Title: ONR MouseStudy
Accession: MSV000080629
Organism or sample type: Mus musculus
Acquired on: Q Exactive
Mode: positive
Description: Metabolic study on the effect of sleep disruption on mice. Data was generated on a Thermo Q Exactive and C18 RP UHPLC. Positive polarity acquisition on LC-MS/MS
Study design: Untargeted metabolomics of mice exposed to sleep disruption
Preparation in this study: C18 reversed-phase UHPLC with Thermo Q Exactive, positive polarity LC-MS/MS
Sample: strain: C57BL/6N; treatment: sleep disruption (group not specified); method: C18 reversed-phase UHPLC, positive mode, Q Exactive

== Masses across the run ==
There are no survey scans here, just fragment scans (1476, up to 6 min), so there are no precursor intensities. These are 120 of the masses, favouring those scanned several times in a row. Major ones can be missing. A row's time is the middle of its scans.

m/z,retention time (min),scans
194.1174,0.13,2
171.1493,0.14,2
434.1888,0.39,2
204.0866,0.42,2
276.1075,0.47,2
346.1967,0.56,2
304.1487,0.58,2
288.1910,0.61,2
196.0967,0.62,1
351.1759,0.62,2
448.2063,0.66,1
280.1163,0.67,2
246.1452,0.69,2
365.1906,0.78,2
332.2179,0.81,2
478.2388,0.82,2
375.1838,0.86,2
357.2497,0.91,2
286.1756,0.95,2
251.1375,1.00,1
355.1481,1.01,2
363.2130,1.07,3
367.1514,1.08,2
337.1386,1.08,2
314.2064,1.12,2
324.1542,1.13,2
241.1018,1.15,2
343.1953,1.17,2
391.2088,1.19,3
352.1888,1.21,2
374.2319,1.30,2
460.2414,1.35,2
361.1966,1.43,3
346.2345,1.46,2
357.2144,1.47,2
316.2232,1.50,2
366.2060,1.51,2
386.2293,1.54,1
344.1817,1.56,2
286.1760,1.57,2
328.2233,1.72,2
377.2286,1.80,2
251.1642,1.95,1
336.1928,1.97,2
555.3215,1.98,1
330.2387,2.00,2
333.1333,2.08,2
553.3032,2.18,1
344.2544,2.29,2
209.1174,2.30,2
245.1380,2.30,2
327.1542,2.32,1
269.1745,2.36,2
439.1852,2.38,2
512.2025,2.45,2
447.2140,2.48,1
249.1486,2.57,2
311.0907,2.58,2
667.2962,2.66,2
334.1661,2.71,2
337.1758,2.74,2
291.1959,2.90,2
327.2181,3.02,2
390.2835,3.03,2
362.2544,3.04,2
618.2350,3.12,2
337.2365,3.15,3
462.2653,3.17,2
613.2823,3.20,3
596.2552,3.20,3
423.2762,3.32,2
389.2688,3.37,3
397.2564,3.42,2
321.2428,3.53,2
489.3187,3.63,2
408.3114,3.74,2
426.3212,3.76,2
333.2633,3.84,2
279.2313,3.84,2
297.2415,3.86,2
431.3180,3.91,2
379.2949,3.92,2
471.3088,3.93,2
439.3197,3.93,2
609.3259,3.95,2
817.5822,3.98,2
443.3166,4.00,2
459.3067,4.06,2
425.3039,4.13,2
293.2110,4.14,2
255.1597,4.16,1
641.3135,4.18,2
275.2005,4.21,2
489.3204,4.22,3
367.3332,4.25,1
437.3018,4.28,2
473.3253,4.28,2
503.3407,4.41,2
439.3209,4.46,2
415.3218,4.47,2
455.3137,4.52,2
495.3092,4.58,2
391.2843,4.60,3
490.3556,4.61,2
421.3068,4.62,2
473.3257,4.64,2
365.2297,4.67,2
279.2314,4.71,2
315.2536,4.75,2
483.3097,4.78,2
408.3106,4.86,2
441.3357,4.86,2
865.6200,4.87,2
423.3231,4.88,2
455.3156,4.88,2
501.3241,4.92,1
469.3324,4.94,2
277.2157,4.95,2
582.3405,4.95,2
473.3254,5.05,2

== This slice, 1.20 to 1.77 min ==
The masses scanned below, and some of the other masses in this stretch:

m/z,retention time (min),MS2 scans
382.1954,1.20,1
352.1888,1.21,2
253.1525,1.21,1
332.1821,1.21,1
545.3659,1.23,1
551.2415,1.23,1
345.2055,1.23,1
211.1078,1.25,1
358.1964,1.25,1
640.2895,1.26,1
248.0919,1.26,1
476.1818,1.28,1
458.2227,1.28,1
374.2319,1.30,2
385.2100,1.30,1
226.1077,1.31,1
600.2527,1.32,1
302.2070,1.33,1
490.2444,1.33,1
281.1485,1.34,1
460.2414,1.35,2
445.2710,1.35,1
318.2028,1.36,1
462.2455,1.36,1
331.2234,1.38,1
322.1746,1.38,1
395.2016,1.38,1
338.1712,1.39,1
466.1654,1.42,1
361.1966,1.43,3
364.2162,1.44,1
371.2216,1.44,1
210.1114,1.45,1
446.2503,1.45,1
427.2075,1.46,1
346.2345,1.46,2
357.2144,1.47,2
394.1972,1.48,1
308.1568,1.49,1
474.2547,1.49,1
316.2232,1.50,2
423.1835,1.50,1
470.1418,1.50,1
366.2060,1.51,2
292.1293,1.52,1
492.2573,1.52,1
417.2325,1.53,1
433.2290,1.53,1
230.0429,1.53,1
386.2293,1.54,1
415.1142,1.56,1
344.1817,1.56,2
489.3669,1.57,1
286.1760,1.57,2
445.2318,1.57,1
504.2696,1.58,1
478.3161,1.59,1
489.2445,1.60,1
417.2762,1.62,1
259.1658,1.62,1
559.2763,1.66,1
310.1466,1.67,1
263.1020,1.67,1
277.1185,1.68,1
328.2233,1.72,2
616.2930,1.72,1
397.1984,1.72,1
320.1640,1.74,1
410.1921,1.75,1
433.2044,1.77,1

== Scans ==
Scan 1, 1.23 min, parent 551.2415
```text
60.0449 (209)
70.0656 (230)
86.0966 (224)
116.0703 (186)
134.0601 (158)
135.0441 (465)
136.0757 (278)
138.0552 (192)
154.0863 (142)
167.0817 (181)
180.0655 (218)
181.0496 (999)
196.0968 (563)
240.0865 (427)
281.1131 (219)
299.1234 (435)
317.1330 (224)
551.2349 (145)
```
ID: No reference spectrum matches. Ranked ion formulas (unconfirmed): C27H39N2O8S+, score 0.32. Low-mass fragments fit 167.0817 C8H11N2O2+, 138.0552 C7H8NO2+, 116.0703 C5H10NO2+, 86.0966 C5H12N+, 70.0656 C4H8N+, 60.0449 C2H6NO+. Commonly read as 86.0966 (leucine or isoleucine immonium), 70.0656 (proline immonium), though other structures fit.

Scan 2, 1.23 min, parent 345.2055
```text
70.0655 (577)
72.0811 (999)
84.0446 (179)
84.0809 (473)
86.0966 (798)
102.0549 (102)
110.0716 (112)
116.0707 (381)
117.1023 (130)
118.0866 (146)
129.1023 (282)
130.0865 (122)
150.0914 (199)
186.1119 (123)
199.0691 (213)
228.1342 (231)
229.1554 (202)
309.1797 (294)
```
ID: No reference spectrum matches. Formula: undetermined. Low-mass fragments fit 130.0865 C6H12NO2+, 118.0866 C5H12NO2+, 117.1023 C5H13N2O+, 116.0707 C5H10NO2+, 102.0549 C4H8NO2+, 86.0966 C5H12N+, 84.0809 C5H10N+, 84.0446 C4H6NO+, 72.0811 C4H10N+, 70.0655 C4H8N+. Commonly read as 86.0966 (leucine or isoleucine immonium), 84.0809 (lysine or pipecolate immonium), 84.0446 (glutamate or glutamine fragment), though other structures fit.

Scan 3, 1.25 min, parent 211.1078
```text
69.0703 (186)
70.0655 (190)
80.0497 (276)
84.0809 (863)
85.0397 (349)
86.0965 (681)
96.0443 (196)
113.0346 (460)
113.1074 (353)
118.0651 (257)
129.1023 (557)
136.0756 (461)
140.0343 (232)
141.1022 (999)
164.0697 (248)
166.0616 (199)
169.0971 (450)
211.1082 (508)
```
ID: C10H15N2O3+; most likely C10H14N2O3 as [M+H]+. No structure assigned.
Peak formulas, by exact mass: 211.1082 = precursor | 169.0971 = C8H13N2O2+ (C2H2O lost) | 166.0616 = C9H10O3+• | 164.0697 = C9H10NO2+ (CH5NO lost) | 141.1022 = C7H13N2O+ (C3H2O2 lost) | 140.0343 = C6H6NO3+ (C4H9N lost) | 136.0756 = C8H10NO+ (C2H5NO2 lost) | 118.0651 = C8H8N+ (C2H7NO3 lost) | 113.1074 = C6H13N2+ (C4H2O3 lost) | 113.0346 = C4H5N2O2+ (C6H10O lost) | 96.0443 = C5H6NO+ | 86.0965 = C5H12N+ | 85.0397 = C3H5N2O+ | 84.0809 = C5H10N+ | 80.0497 = C5H6N+ | 70.0655 = C4H8N+ | 69.0703 = C5H9+

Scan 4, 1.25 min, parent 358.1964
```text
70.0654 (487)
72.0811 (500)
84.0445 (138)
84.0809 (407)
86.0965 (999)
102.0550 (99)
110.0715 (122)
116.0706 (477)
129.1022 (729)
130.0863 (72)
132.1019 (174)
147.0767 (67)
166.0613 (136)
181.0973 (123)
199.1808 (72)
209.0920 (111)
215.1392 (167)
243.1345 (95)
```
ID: C16H28N3O6+; most likely C16H27N3O6 as [M+H]+. No structure assigned.
Peak formulas, by exact mass: 243.1345 = C11H19N2O4+ | 215.1392 = C10H19N2O3+ | 209.0920 = C10H13N2O3+ | 199.1808 = C11H23N2O+ | 181.0973 = C9H13N2O2+ | 166.0613 = C7H8N3O2+ | 147.0767 = C5H11N2O3+ | 132.1019 = C6H14NO2+ | 130.0863 = C6H12NO2+ | 116.0706 = C5H10NO2+ | 110.0715 = C5H8N3+ | 102.0550 = C4H8NO2+ | 86.0965 = C5H12N+ | 84.0809 = C5H10N+ | 84.0445 = C4H6NO+ | 72.0811 = C4H10N+ | 70.0654 = C4H8N+
Candidates for C16H27N3O6 [M+H]+, with the chance of each: Pro-Glu-Ile, CCC(C)C(NC(=O)C(CCC(=O)O)NC(=O)C1CCCN1)C(=O)O, p=0.12 | Glu-Ile-Pro, CCC(C)C(NC(=O)C(N)CCC(=O)O)C(=O)N1CCCC1C(=O)O, p=0.03 | not listed, p=0.85

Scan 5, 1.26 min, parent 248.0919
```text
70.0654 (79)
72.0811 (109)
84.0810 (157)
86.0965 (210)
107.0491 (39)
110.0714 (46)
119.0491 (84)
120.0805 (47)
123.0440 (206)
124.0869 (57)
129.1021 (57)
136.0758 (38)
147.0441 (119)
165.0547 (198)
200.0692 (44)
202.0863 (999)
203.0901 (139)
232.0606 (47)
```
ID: C13H14NO4+; most likely C13H13NO4 as [M+H]+. No structure assigned.
Peak formulas, by exact mass: 232.0606 = C12H10NO4+ (CH4 lost) | 202.0863 = C12H12NO2+ (CH2O2 lost) | 165.0547 = C9H9O3+ (C4H5NO lost) | 147.0441 = C9H7O2+ | 123.0440 = C7H7O2+ | 120.0805 = C8H10N+ | 119.0491 = C8H7O+ | 84.0810 = C5H10N+ | 70.0654 = C4H8N+
Candidates for C13H13NO4 [M+H]+, with the chance of each: 2-(but-2-ynoylamino)-3-(4-hydroxyphenyl)propanoic acid, CC#CC(=O)NC(Cc1ccc(O)cc1)C(=O)O, p=0.40 | not listed, p=0.60

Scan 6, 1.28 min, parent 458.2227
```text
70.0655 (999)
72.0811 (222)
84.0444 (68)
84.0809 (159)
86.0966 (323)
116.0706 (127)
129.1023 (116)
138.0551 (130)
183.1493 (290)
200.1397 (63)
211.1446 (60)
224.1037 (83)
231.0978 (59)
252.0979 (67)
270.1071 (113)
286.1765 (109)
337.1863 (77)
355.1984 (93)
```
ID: C19H32N5O8+; most likely C19H31N5O8 as [M+H]+. No structure assigned. Class: Polypeptides.
Peak formulas, by exact mass: 355.1984 = C16H27N4O5+ | 286.1765 = C13H24N3O4+ | 270.1071 = C11H16N3O5+ | 252.0979 = C11H14N3O4+ | 231.0978 = C9H15N2O5+ | 224.1037 = C10H14N3O3+ | 211.1446 = C11H19N2O2+ | 200.1397 = C9H18N3O2+ | 183.1493 = C10H19N2O+ | 138.0551 = C7H8NO2+ | 116.0706 = C5H10NO2+ | 86.0966 = C5H12N+ | 84.0809 = C5H10N+ | 84.0444 = C4H6NO+ | 72.0811 = C4H10N+ | 70.0655 = C4H8N+

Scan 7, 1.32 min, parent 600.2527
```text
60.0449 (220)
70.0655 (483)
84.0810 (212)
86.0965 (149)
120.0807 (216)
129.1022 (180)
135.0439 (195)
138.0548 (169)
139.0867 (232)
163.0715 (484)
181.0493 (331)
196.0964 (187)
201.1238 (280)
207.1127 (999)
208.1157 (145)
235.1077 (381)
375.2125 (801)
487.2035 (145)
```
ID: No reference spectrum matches. Formula: undetermined. Low-mass fragments fit 120.0807 C8H10N+, 86.0965 C5H12N+, 84.0810 C5H10N+, 70.0655 C4H8N+, 60.0449 C2H6NO+. Commonly read as 120.0807 (phenylalanine immonium), 84.0810 (lysine or pipecolate immonium), 70.0655 (proline immonium), though other structures fit.

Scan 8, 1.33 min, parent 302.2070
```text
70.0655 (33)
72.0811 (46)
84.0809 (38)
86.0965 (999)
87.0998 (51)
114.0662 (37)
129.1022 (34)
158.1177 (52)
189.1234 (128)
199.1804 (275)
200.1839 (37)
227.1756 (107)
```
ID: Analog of H-Leu-Ile-OH (CCC(C)C(NC(=O)C(N)CC(C)C)C(=O)O); mass difference +57.0215, +C2H3NO. Formula C14H27N3O4, [M+H]+. The scaffold is a hypothesis.
Peak formulas, by exact mass: 199.1804 = C11H23N2O+ | 189.1234 = C8H17N2O3+ | 86.0965 = C5H12N+ | 84.0809 = C5H10N+ | 72.0811 = C4H10N+ | 70.0655 = C4H8N+

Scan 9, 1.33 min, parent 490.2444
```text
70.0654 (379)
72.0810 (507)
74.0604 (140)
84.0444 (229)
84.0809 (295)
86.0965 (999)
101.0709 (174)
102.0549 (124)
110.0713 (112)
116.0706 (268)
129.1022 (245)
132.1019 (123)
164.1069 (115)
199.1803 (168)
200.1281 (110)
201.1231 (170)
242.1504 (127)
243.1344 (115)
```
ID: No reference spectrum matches. Formula: undetermined. Low-mass fragments fit 116.0706 C5H10NO2+, 102.0549 C4H8NO2+, 101.0709 C4H9N2O+, 86.0965 C5H12N+, 84.0809 C5H10N+, 84.0444 C4H6NO+, 74.0604 C3H8NO+, 72.0810 C4H10N+, 70.0654 C4H8N+. Commonly read as 86.0965 (leucine or isoleucine immonium), 84.0809 (lysine or pipecolate immonium), 84.0444 (glutamate or glutamine fragment), though other structures fit.

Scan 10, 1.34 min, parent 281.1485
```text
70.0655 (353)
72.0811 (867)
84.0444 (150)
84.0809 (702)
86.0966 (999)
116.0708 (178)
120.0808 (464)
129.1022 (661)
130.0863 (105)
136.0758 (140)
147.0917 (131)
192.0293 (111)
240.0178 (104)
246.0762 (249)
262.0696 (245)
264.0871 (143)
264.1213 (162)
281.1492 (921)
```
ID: The ion is C14H21N2O4+. Class: Carboxylic acids and derivatives.
Peak formulas, by exact mass: 281.1492 = precursor | 147.0917 = C9H11N2+ | 136.0758 = C8H10NO+ | 130.0863 = C6H12NO2+ | 120.0808 = C8H10N+ | 116.0708 = C5H10NO2+ | 86.0966 = C5H12N+ | 84.0809 = C5H10N+ | 84.0444 = C4H6NO+ | 72.0811 = C4H10N+ | 70.0655 = C4H8N+

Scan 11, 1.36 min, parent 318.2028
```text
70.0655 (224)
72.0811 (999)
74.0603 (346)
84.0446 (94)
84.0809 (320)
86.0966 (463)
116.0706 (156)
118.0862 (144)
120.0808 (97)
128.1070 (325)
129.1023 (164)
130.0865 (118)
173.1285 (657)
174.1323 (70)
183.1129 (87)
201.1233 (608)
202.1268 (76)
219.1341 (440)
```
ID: C14H28N3O5+; most likely C14H27N3O5 as [M+H]+. No structure assigned.
Peak formulas, by exact mass: 219.1341 = C9H19N2O4+ (C5H9NO lost) | 201.1233 = C9H17N2O3+ | 183.1129 = C9H15N2O2+ | 173.1285 = C8H17N2O2+ | 130.0865 = C6H12NO2+ | 128.1070 = C7H14NO+ | 120.0808 = C8H10N+ | 118.0862 = C5H12NO2+ | 116.0706 = C5H10NO2+ | 86.0966 = C5H12N+ | 84.0809 = C5H10N+ | 84.0446 = C4H6NO+ | 74.0603 = C3H8NO+ | 72.0811 = C4H10N+ | 70.0655 = C4H8N+

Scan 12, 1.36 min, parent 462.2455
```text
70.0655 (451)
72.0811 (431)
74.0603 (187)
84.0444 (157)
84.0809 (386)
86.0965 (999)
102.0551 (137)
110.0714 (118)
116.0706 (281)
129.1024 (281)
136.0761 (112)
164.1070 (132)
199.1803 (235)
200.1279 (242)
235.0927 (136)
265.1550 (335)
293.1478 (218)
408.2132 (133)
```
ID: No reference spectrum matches. Ranked ion formulas (unconfirmed): C20H36N3O9+, score 0.13. Losses from the precursor: 3 H2O to 408.2132. Low-mass fragments fit 136.0761 C8H10NO+, 116.0706 C5H10NO2+, 102.0551 C4H8NO2+, 86.0965 C5H12N+, 84.0809 C5H10N+, 84.0444 C4H6NO+, 74.0603 C3H8NO+, 72.0811 C4H10N+, 70.0655 C4H8N+. Commonly read as 86.0965 (leucine or isoleucine immonium), 84.0809 (lysine or pipecolate immonium), 84.0444 (glutamate or glutamine fragment), though other structures fit.

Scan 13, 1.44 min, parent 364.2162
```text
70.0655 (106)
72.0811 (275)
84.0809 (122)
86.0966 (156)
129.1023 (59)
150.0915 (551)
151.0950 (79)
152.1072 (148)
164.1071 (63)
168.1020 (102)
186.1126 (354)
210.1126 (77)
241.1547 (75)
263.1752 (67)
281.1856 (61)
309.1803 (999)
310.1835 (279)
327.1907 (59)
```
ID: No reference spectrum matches. Formula: undetermined. Low-mass fragments fit 164.1071 C10H14NO+, 152.1072 C9H14NO+, 150.0915 C9H12NO+, 86.0966 C5H12N+, 84.0809 C5H10N+, 72.0811 C4H10N+, 70.0655 C4H8N+. Commonly read as 86.0966 (leucine or isoleucine immonium), though other structures fit.

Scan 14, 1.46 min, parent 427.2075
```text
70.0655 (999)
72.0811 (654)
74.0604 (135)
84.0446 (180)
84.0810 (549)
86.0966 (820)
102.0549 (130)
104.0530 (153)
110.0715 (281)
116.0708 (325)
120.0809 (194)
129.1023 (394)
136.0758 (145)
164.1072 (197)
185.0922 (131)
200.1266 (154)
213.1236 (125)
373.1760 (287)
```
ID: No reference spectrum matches. Formula: undetermined. Losses from the precursor: 3 H2O to 373.1760. Low-mass fragments fit 164.1072 C10H14NO+, 136.0758 C8H10NO+, 120.0809 C8H10N+, 116.0708 C5H10NO2+, 102.0549 C4H8NO2+, 86.0966 C5H12N+, 84.0810 C5H10N+, 84.0446 C4H6NO+, 74.0604 C3H8NO+, 72.0811 C4H10N+, 70.0655 C4H8N+. Commonly read as 120.0809 (phenylalanine immonium), 86.0966 (leucine or isoleucine immonium), 84.0810 (lysine or pipecolate immonium), though other structures fit.

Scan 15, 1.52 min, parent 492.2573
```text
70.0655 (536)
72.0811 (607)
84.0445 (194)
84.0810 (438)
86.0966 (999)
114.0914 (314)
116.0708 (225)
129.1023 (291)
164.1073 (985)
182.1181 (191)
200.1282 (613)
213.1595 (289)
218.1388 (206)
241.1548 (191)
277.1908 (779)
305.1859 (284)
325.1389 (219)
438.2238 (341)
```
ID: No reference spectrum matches. Formula: undetermined. Low-mass fragments fit 164.1073 C10H14NO+, 116.0708 C5H10NO2+, 86.0966 C5H12N+, 84.0810 C5H10N+, 84.0445 C4H6NO+, 72.0811 C4H10N+, 70.0655 C4H8N+. Commonly read as 86.0966 (leucine or isoleucine immonium), 84.0810 (lysine or pipecolate immonium), 84.0445 (glutamate or glutamine fragment), though other structures fit.

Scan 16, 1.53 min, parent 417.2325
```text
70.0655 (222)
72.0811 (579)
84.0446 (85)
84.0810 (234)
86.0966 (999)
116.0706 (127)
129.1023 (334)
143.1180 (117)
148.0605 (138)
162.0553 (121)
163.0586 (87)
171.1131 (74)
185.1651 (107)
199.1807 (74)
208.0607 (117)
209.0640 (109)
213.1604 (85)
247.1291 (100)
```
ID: C18H33N4O7+; most likely C18H32N4O7 as [M+H]+. No structure assigned. Class: Polypeptides.
Peak formulas, by exact mass: 247.1291 = C10H19N2O5+ | 213.1604 = C11H21N2O2+ | 208.0607 = C10H10NO4+ | 199.1807 = C11H23N2O+ | 185.1651 = C10H21N2O+ | 171.1131 = C8H15N2O2+ | 162.0553 = C9H8NO2+ | 148.0605 = C5H10NO4+ | 143.1180 = C7H15N2O+ | 116.0706 = C5H10NO2+ | 86.0966 = C5H12N+ | 84.0810 = C5H10N+ | 84.0446 = C4H6NO+ | 72.0811 = C4H10N+ | 70.0655 = C4H8N+

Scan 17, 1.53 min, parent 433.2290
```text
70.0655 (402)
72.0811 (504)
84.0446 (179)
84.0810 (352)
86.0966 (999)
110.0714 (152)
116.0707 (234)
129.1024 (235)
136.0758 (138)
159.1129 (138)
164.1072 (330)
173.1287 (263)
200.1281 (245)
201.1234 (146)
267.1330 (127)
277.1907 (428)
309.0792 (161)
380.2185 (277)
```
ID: Ion formula probably C18H33N4O8+. This scan alone may not settle the call.
Peak formulas, by exact mass: 277.1907 = C16H25N2O2+ | 267.1330 = C13H19N2O4+ | 201.1234 = C9H17N2O3+ | 200.1281 = C10H18NO3+ | 173.1287 = C8H17N2O2+ | 164.1072 = C10H14NO+ | 159.1129 = C7H15N2O2+ | 136.0758 = C8H10NO+ | 116.0707 = C5H10NO2+ | 110.0714 = C5H8N3+ | 86.0966 = C5H12N+ | 84.0810 = C5H10N+ | 84.0446 = C4H6NO+ | 72.0811 = C4H10N+ | 70.0655 = C4H8N+

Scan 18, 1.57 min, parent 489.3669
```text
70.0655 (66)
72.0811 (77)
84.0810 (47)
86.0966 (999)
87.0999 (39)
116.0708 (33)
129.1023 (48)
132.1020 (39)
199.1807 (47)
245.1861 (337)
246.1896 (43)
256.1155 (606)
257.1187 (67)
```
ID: The ion is C24H49N4O6+. Class: Carboxylic acids and derivatives.
Peak formulas, by exact mass: 256.1155 = C10H16N4O4+• | 245.1861 = C12H25N2O3+ | 199.1807 = C11H23N2O+ | 86.0966 = C5H12N+ | 84.0810 = C5H10N+ | 72.0811 = C4H10N+ | 70.0655 = C4H8N+
Candidates for C12H24N2O3 [2M+H]+, with the chance of each: H-Leu-Ile-OH, CCC(C)C(NC(=O)C(N)CC(C)C)C(=O)O, p=0.27 | Leucylleucine, CC(C)CC(N)C(=O)NC(CC(C)C)C(=O)O, p=0.13 | Isoleucylisoleucine, CCC(C)C(N)C(=O)NC(C(=O)O)C(C)CC, p=0.11 | H-Ile-Leu-OH, CCC(C)C(N)C(=O)NC(CC(C)C)C(=O)O, p=0.09 | not listed, p=0.40

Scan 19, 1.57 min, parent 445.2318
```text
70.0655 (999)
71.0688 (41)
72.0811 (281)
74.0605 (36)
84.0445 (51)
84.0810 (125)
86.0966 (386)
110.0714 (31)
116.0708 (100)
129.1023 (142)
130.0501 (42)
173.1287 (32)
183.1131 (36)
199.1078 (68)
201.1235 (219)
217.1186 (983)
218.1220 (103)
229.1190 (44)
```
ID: C19H33N4O8+; most likely C19H32N4O8 as [M+H]+. No structure assigned.
Peak formulas, by exact mass: 229.1190 = C10H17N2O4+ | 217.1186 = C9H17N2O4+ | 201.1235 = C9H17N2O3+ | 199.1078 = C9H15N2O3+ | 130.0501 = C5H8NO3+ | 116.0708 = C5H10NO2+ | 86.0966 = C5H12N+ | 84.0810 = C5H10N+ | 84.0445 = C4H6NO+ | 72.0811 = C4H10N+ | 70.0655 = C4H8N+

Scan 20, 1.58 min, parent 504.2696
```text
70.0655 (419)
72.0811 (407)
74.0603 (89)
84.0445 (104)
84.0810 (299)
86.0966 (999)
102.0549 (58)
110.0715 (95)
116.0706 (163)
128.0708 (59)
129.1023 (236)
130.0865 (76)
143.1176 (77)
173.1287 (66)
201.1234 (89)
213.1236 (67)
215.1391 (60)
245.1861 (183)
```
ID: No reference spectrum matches. Ranked ion formulas (unconfirmed): C26H38N3O7+, score 0.17. Low-mass fragments fit 130.0865 C6H12NO2+, 128.0708 C6H10NO2+, 116.0706 C5H10NO2+, 102.0549 C4H8NO2+, 86.0966 C5H12N+, 84.0810 C5H10N+, 84.0445 C4H6NO+, 74.0603 C3H8NO+, 72.0811 C4H10N+, 70.0655 C4H8N+. Commonly read as 86.0966 (leucine or isoleucine immonium), 84.0810 (lysine or pipecolate immonium), 70.0655 (proline immonium), though other structures fit.

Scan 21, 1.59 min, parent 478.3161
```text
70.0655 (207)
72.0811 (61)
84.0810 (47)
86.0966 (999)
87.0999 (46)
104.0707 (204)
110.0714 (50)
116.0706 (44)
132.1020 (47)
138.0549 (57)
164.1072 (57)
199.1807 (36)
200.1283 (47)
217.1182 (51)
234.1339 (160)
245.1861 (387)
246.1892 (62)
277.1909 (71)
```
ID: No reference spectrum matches. Formula: undetermined. Low-mass fragments fit 164.1072 C10H14NO+, 104.0707 C4H10NO2+, 86.0966 C5H12N+, 72.0811 C4H10N+, 70.0655 C4H8N+. Commonly read as 86.0966 (leucine or isoleucine immonium), 70.0655 (proline immonium), though other structures fit.

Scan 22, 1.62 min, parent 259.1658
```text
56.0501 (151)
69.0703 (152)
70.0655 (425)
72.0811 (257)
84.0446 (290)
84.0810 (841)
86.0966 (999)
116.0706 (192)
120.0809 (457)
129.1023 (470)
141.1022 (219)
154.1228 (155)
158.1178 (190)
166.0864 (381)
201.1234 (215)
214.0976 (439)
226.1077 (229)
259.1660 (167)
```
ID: C12H23N2O4+; most likely C12H22N2O4 as [M+H]+. No structure assigned.
Peak formulas, by exact mass: 259.1660 = precursor | 201.1234 = C9H17N2O3+ (C3H6O lost) | 166.0864 = C9H12NO2+ | 158.1178 = C8H16NO2+ | 154.1228 = C9H16NO+ | 141.1022 = C7H13N2O+ | 120.0809 = C8H10N+ | 116.0706 = C5H10NO2+ | 86.0966 = C5H12N+ | 84.0810 = C5H10N+ | 84.0446 = C4H6NO+ | 72.0811 = C4H10N+ | 70.0655 = C4H8N+ | 69.0703 = C5H9+ | 56.0501 = C3H6N+

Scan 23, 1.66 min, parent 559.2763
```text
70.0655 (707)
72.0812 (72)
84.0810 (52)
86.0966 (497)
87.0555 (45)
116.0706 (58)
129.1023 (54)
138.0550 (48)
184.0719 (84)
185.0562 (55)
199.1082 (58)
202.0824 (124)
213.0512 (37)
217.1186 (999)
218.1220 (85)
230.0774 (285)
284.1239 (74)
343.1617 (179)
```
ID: C23H39N6O10+; most likely C23H38N6O10 as [M+H]+. No structure assigned. Class: Polypeptides.
Peak formulas, by exact mass: 284.1239 = C12H18N3O5+ | 230.0774 = C8H12N3O5+ | 202.0824 = C7H12N3O4+ | 199.1082 = C9H15N2O3+ | 184.0719 = C7H10N3O3+ | 138.0550 = C7H8NO2+ | 116.0706 = C5H10NO2+ | 87.0555 = C3H7N2O+ | 86.0966 = C5H12N+ | 84.0810 = C5H10N+ | 72.0812 = C4H10N+ | 70.0655 = C4H8N+

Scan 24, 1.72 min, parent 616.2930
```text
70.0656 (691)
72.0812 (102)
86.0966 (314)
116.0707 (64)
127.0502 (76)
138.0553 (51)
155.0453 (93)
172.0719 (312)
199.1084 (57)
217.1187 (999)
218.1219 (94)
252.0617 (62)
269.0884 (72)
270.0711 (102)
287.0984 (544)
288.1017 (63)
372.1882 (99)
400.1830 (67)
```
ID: C25H42N7O11+; most likely C25H41N7O11 as [M+H]+. No structure assigned. Class: Peptidomimetics.
Peak formulas, by exact mass: 270.0711 = C10H12N3O6+ | 269.0884 = C10H13N4O5+ | 199.1084 = C9H15N2O3+ | 172.0719 = C6H10N3O3+ | 155.0453 = C6H7N2O3+ | 138.0553 = C7H8NO2+ | 127.0502 = C5H7N2O2+ | 116.0707 = C5H10NO2+ | 86.0966 = C5H12N+ | 72.0812 = C4H10N+ | 70.0656 = C4H8N+

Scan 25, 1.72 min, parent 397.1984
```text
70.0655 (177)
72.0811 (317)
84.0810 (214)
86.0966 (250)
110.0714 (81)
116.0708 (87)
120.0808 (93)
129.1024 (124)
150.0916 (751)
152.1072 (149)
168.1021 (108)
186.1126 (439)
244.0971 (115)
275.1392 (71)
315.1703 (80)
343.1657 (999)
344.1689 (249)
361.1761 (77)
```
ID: C19H29N2O7+; most likely C19H28N2O7 as [M+H]+. No structure assigned.
Peak formulas, by exact mass: 361.1761 = C19H25N2O5+ (2 H2O lost) | 343.1657 = C19H23N2O4+ (3 H2O lost) | 315.1703 = C18H23N2O3+ | 275.1392 = C15H19N2O3+ | 186.1126 = C9H16NO3+ | 168.1021 = C9H14NO2+ | 152.1072 = C9H14NO+ | 150.0916 = C9H12NO+ | 120.0808 = C8H10N+ | 116.0708 = C5H10NO2+ | 86.0966 = C5H12N+ | 84.0810 = C5H10N+ | 72.0811 = C4H10N+ | 70.0655 = C4H8N+

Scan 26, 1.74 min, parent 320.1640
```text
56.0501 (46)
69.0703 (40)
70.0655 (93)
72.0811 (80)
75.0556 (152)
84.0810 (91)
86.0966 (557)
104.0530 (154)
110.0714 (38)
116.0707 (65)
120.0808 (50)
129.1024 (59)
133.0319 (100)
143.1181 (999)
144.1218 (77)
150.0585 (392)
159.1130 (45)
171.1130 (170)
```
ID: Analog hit: Leu-met | CSCCC(NC(=O)C(N)CC(C)C)C(=O)O | [M+H]+ | delta +57.0215 | +C2H3NO. Formula C13H25N3O4S, [M+H]+. Treat the relationship as a lead only.
Peak formulas, by exact mass: 150.0585 = C5H12NO2S+ | 143.1181 = C7H15N2O+ | 133.0319 = C5H9O2S+ | 120.0808 = C8H10N+ | 116.0707 = C5H10NO2+ | 110.0714 = C5H8N3+ | 104.0530 = C4H10NS+ | 86.0966 = C5H12N+ | 84.0810 = C5H10N+ | 72.0811 = C4H10N+ | 70.0655 = C4H8N+ | 69.0703 = C5H9+ | 56.0501 = C3H6N+

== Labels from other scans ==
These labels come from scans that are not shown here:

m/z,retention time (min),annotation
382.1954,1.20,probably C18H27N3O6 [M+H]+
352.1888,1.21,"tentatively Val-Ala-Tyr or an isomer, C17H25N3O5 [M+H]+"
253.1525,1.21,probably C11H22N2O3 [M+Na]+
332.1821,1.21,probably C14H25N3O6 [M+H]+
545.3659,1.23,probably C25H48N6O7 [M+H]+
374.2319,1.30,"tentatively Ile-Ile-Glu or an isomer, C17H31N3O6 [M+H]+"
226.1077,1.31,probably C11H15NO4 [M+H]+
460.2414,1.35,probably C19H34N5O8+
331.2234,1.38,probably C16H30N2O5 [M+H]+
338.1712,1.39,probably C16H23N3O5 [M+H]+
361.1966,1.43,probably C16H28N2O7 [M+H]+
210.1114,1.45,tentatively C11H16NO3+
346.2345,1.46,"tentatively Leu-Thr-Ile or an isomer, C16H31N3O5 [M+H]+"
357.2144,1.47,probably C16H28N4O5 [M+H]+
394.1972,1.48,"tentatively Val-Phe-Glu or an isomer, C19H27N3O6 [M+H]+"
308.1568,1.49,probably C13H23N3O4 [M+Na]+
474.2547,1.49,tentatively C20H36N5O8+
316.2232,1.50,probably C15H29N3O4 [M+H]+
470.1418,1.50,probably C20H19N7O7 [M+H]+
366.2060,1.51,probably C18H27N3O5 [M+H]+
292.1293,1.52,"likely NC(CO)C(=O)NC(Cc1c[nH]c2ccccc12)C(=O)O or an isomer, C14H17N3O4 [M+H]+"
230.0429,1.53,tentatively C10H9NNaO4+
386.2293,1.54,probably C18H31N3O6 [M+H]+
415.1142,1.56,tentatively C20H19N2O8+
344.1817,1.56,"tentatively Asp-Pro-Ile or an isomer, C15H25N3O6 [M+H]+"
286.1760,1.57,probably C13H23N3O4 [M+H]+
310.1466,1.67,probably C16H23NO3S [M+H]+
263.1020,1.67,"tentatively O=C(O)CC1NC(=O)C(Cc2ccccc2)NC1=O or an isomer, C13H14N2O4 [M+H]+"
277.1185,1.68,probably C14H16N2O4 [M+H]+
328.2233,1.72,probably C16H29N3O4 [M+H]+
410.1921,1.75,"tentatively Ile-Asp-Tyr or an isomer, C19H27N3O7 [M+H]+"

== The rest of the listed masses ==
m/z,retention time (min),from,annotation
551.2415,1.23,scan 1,unlabelled
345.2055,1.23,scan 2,unlabelled
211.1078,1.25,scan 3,probably C10H14N2O3 [M+H]+
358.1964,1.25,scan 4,probably C16H27N3O6 [M+H]+
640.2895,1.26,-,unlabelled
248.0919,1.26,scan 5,probably C13H13NO4 [M+H]+
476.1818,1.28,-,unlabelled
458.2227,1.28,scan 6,probably C19H31N5O8 [M+H]+
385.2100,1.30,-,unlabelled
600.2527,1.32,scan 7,unlabelled
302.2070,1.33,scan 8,probably C14H27N3O4 [M+H]+
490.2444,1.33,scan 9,unlabelled
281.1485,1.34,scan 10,C14H21N2O4+
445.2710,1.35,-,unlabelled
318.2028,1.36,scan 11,probably C14H27N3O5 [M+H]+
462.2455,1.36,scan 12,unlabelled
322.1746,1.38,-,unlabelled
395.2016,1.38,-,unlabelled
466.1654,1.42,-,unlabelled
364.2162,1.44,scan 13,unlabelled
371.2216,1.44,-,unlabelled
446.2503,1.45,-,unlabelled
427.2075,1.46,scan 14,unlabelled
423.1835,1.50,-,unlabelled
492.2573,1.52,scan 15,unlabelled
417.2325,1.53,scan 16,probably C18H32N4O7 [M+H]+
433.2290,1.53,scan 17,tentatively C18H33N4O8+
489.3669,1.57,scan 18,C24H49N4O6+
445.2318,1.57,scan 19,probably C19H32N4O8 [M+H]+
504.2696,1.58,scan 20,unlabelled
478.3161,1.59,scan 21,unlabelled
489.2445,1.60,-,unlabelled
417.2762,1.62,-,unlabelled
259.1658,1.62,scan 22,probably C12H22N2O4 [M+H]+
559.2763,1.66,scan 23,probably C23H38N6O10 [M+H]+
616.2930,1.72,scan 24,probably C25H41N7O11 [M+H]+
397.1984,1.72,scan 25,probably C19H28N2O7 [M+H]+
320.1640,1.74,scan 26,probably C13H25N3O4S [M+H]+
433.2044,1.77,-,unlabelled